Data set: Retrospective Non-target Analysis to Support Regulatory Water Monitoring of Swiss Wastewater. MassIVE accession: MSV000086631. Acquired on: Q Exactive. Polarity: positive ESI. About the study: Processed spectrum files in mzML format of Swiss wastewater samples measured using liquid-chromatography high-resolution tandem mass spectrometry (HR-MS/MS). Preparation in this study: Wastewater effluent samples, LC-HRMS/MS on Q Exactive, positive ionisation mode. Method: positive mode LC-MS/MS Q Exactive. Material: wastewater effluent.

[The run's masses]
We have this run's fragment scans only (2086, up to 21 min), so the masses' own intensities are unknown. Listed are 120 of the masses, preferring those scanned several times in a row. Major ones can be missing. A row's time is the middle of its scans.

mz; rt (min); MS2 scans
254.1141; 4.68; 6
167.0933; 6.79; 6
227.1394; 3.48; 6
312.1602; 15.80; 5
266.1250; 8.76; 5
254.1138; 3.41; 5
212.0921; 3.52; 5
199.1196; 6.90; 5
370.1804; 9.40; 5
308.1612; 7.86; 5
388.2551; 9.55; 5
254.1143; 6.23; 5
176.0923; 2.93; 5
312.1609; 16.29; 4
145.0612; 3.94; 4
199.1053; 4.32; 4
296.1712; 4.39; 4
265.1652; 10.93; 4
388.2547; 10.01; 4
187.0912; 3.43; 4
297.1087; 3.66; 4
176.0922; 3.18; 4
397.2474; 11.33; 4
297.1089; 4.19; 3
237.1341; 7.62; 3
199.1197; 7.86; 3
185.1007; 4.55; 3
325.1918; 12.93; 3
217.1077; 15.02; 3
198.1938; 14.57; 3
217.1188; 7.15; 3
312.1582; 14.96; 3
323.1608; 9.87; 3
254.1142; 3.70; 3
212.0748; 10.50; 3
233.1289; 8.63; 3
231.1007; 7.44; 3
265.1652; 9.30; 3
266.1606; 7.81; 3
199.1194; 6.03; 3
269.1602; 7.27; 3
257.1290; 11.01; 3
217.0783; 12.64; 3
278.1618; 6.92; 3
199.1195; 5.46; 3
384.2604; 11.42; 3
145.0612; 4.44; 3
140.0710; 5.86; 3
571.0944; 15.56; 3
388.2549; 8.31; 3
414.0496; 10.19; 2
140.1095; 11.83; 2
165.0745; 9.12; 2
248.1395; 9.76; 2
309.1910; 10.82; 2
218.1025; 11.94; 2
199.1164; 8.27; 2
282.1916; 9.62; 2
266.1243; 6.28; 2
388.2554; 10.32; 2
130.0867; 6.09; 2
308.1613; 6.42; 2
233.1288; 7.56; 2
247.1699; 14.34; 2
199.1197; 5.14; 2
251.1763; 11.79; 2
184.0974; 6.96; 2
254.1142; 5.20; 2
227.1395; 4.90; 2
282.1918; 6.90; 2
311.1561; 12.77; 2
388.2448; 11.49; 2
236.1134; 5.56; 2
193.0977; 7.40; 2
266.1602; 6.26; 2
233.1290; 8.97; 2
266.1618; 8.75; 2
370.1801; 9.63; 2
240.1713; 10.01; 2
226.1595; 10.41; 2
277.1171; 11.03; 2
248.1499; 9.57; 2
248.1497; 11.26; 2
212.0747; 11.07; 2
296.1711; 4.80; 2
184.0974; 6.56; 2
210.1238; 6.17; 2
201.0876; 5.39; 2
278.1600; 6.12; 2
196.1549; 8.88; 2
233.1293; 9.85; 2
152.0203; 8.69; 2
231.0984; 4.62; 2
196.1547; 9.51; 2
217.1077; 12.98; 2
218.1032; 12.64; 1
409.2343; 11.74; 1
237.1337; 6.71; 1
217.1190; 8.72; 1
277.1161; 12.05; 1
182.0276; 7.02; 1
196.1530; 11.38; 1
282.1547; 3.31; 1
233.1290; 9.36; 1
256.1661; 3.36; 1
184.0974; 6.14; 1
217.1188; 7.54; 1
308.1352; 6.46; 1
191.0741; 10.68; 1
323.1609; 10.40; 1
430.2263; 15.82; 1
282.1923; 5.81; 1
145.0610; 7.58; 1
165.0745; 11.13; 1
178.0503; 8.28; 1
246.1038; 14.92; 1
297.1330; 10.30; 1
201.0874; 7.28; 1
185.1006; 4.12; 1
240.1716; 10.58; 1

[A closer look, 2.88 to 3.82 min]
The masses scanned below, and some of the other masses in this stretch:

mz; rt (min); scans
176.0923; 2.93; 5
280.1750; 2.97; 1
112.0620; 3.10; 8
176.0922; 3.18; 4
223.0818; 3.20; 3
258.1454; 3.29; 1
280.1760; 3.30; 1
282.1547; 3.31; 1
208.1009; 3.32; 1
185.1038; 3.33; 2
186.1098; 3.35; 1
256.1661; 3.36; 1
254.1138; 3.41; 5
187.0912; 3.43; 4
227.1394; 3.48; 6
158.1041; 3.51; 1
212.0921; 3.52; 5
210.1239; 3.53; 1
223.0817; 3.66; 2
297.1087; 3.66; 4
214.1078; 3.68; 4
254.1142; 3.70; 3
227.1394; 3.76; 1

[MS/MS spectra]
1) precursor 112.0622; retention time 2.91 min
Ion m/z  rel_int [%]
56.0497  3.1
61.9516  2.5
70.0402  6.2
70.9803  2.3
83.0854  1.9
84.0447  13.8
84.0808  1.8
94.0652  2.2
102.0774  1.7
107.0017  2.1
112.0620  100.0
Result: The ion is C3H6N5+.

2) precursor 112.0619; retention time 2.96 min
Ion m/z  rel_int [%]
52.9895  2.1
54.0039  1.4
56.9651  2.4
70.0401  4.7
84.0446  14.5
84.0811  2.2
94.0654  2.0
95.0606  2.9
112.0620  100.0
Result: The ion is C3H6N5+.

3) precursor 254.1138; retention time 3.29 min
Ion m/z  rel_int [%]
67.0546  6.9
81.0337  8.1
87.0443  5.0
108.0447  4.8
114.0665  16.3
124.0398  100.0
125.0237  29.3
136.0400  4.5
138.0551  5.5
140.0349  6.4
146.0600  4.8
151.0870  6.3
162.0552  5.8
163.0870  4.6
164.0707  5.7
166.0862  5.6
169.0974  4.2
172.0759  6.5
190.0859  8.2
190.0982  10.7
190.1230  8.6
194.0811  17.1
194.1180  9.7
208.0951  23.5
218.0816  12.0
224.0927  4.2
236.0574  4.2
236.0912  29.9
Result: Losses from the precursor: CH2O2 + H2O to 190.0982. By mass alone: 172.0759 C11H10NO+, 151.0870 C8H11N2O+, 140.0349 C6H6NO3+, 138.0551 C7H8NO2+, 125.0237 C6H5O3+, 124.0398 C6H6NO2+, 114.0665 C4H8N3O+, 81.0337 C5H5O+, 67.0546 C5H7+. Formula: undetermined. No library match.

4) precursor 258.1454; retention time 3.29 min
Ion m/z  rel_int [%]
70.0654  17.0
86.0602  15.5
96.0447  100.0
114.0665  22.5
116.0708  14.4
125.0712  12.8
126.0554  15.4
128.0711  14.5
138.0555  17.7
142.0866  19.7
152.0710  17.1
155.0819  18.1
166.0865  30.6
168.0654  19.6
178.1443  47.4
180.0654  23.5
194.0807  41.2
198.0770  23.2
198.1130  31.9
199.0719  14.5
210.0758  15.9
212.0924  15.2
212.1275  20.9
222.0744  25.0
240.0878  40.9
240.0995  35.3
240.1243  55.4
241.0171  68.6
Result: Likely inorganic or metal-containing ion. A better scan would help confirm this. Estimated probability 0.78.

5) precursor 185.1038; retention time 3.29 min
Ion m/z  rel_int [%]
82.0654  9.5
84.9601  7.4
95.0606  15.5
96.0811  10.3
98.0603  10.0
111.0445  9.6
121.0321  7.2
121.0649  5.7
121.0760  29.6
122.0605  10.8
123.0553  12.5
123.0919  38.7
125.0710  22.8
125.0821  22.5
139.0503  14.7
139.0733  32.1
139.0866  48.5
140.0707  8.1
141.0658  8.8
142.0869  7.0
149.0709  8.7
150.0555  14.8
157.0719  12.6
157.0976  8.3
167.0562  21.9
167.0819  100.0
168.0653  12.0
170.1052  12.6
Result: Ion formula probably C7H13N4O2+.

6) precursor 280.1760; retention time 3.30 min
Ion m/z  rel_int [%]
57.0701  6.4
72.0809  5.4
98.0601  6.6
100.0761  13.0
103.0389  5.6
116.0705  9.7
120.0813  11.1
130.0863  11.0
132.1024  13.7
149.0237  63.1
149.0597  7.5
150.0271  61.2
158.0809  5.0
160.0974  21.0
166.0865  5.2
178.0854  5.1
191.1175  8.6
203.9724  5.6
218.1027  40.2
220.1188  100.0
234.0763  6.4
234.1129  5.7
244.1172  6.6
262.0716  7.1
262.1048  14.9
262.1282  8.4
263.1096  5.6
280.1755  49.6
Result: By mass alone: 160.0974 C7H14NO3+, 132.1024 C6H14NO2+, 130.0863 C6H12NO2+, 116.0705 C5H10NO2+, 103.0389 C4H7O3+, 100.0761 C5H10NO+, 72.0809 C4H10N+, 57.0701 C4H9+. Formula: undetermined. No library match.

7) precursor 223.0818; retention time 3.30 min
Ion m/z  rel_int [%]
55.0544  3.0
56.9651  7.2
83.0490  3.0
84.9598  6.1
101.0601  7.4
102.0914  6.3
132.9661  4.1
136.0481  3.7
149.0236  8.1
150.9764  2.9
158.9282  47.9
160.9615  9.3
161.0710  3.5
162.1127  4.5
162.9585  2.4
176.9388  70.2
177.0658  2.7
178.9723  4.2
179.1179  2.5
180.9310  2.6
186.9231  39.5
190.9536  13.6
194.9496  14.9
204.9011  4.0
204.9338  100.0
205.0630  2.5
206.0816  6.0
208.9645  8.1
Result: Likely inorganic or metal-containing ion. Estimated probability 0.80.

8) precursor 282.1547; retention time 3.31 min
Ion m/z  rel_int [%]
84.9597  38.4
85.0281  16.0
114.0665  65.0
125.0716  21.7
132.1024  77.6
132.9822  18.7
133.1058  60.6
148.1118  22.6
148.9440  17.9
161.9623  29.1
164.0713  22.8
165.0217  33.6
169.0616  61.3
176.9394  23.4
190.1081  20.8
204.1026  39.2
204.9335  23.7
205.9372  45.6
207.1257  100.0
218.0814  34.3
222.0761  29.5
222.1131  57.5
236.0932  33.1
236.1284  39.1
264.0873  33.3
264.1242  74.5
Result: By mass alone: 132.1024 C6H14NO2+, 125.0716 C6H9N2O+, 114.0665 C4H8N3O+. Formula: undetermined. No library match.

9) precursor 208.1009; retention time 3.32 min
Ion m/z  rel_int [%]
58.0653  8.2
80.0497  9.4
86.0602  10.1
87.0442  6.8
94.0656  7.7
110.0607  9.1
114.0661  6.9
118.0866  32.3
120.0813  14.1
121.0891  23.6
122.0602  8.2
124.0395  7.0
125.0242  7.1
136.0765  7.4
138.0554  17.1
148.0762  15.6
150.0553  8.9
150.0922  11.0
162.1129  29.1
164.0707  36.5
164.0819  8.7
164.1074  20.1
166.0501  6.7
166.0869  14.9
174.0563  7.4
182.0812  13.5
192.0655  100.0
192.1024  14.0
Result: By mass alone: 162.1129 C7H16NO3+, 118.0866 C5H12NO2+, 87.0442 C4H7O2+, 86.0602 C4H8NO+, 58.0653 C3H8N+. Formula: undetermined. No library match.

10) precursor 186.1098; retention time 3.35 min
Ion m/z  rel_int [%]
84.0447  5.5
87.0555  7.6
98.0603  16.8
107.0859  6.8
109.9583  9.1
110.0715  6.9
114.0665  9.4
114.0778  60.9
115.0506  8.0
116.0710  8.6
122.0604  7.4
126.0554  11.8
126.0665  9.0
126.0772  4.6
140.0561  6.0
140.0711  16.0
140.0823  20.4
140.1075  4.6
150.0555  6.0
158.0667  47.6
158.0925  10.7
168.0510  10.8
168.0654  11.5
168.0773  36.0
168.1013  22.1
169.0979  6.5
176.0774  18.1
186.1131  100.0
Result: By mass alone: 158.0925 C6H12N3O2+, 140.0823 C6H10N3O+, 140.0711 C7H10NO2+, 126.0665 C5H8N3O+, 126.0554 C6H8NO2+, 116.0710 C5H10NO2+, 115.0506 C4H7N2O2+, 114.0665 C4H8N3O+, 110.0715 C5H8N3+. Formula: undetermined. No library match.

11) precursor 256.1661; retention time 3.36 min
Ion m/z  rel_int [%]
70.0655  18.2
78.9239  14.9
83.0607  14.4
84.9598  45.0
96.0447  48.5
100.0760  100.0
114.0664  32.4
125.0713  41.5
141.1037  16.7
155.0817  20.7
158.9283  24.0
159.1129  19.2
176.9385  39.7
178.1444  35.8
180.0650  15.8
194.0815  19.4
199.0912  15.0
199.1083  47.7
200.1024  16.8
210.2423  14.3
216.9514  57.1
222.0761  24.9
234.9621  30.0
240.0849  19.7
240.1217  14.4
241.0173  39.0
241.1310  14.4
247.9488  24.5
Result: Losses from the precursor: C4H8 to 200.1024. By mass alone: 159.1129 C7H15N2O2+, 155.0817 C7H11N2O2+, 125.0713 C6H9N2O+, 114.0664 C4H8N3O+, 100.0760 C5H10NO+, 96.0447 C5H6NO+, 83.0607 C4H7N2+, 70.0655 C4H8N+. Formula: undetermined. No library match.

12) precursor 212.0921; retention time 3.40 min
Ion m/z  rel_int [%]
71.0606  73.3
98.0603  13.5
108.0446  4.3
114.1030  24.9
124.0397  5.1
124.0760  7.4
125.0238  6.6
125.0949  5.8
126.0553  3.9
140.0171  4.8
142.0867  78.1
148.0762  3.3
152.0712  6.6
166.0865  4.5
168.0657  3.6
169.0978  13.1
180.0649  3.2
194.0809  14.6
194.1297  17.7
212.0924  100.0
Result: Ion C10H14NO4+, likely [M+H]+ of C10H13NO4; structure open.

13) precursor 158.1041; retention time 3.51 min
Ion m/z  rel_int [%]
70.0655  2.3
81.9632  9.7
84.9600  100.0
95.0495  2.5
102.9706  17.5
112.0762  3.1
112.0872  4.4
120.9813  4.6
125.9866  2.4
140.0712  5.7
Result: Ion formula probably C5H12N5O+. A better scan would help confirm this. Much of the strong signal is not assigned to this ion.

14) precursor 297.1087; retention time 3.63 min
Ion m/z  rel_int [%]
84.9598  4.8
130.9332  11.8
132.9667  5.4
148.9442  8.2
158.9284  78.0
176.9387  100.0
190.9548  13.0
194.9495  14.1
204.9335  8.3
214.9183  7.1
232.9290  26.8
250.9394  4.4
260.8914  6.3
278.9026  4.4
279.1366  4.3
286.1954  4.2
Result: Likely inorganic or metal-containing ion. Estimated probability 0.80.

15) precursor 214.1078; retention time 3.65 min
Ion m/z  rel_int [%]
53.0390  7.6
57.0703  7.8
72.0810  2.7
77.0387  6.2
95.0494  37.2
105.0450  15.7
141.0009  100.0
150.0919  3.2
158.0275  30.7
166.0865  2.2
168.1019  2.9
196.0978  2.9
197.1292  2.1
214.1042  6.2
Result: Ion formula probably C10H16NO4+. This spectrum alone may not be enough to confirm it. Much of the strong signal is not assigned to this ion.

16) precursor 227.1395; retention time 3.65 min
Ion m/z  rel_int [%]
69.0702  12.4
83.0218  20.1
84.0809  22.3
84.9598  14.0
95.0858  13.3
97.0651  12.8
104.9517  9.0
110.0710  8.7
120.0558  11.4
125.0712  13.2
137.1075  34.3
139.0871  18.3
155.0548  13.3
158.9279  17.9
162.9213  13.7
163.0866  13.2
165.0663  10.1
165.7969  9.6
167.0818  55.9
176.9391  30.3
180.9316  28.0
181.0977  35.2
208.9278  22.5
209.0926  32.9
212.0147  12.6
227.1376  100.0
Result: Losses from the precursor: C2H6O to 181.0977. By mass alone: 167.0818 C8H11N2O2+, 139.0871 C7H11N2O+, 137.1075 C8H13N2+, 125.0712 C6H9N2O+, 97.0651 C6H9O+, 95.0858 C7H11+, 84.0809 C5H10N+, 69.0702 C5H9+. Candidate ion formulas, none certain: C11H19N2O3+, score 0.11. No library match.

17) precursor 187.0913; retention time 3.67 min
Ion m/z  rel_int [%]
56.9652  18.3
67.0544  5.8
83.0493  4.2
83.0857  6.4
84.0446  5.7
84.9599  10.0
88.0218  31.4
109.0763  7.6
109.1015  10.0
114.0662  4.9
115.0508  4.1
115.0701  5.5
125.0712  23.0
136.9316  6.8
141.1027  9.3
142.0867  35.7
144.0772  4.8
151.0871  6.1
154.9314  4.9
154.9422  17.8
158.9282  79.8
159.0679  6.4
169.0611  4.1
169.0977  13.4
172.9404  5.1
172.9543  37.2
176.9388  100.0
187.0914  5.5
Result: By mass alone: 141.1027 C7H13N2O+, 125.0712 C6H9N2O+, 109.1015 C8H13+, 109.0763 C6H9N2+, 84.0446 C4H6NO+, 83.0857 C6H11+, 67.0544 C5H7+. Formula: undetermined. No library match.

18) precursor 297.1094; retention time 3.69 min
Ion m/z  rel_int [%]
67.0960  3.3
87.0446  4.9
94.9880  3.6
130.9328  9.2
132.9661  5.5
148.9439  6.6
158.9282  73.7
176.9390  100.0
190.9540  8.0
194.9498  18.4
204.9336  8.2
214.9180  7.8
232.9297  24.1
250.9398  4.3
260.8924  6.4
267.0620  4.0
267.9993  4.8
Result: Likely inorganic or metal-containing ion. Estimated probability 0.80.

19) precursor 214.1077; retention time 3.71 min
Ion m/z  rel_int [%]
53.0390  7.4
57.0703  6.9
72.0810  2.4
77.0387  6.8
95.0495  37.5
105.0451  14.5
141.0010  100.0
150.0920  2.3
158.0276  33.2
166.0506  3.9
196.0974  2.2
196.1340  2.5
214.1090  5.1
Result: By mass alone: 105.0451 C6H5N2+, 95.0495 C6H7O+, 77.0387 C6H5+, 57.0703 C4H9+, 53.0390 C4H5+. Formula: undetermined. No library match.

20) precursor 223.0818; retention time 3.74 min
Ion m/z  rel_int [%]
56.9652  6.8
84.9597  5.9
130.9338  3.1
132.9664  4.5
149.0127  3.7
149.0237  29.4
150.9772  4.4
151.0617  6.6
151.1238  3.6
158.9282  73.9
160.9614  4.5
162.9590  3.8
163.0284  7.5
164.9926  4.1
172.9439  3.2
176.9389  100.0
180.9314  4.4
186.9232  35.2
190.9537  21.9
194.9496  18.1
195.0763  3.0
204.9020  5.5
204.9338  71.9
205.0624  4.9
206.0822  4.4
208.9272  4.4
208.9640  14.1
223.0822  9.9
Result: Likely inorganic or metal-containing ion. Estimated probability 0.80.

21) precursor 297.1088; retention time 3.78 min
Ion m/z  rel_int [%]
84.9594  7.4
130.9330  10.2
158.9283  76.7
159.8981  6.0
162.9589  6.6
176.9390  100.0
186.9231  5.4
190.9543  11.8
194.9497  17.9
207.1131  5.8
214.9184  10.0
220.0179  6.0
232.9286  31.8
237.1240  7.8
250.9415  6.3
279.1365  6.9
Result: Likely inorganic or metal-containing ion. Estimated probability 0.80.

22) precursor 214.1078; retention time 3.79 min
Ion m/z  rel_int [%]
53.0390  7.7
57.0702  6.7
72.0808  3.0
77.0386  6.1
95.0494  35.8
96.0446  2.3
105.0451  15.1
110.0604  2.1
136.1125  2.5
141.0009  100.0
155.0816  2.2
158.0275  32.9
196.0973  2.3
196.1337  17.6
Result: Ion formula probably C10H16NO4+. This spectrum alone may not be enough to confirm it. Much of the strong signal is not assigned to this ion.

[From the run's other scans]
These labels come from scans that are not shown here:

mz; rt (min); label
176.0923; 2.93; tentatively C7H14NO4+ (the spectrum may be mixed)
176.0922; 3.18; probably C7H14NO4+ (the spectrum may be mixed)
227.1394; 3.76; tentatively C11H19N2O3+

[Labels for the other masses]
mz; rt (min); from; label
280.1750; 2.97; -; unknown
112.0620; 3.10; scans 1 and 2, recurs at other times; probably C3H6N5+ (perhaps background, or a peak's tail)
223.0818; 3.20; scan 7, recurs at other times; probably an inorganic or metal-containing ion (perhaps background, or a peak's tail)
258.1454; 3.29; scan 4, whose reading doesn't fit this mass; unknown
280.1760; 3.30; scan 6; unknown
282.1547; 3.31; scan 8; unknown
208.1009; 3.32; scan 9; unknown
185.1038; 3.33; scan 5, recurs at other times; tentatively C7H13N4O2+ (perhaps background, or a peak's tail)
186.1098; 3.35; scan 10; unknown
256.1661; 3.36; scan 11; unknown
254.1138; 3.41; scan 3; unknown
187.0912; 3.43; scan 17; unknown
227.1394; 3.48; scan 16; unknown
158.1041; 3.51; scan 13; tentatively C5H12N5O+ (the spectrum may be mixed)
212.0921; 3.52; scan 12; probably C10H13NO4 [M+H]+
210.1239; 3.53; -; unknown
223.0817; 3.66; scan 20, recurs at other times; probably an inorganic or metal-containing ion (perhaps background, or a peak's tail)
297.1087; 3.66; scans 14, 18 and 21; probably an inorganic or metal-containing ion
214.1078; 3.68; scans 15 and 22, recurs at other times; tentatively C10H16NO4+ (the spectrum may be mixed) (perhaps background, or a peak's tail)
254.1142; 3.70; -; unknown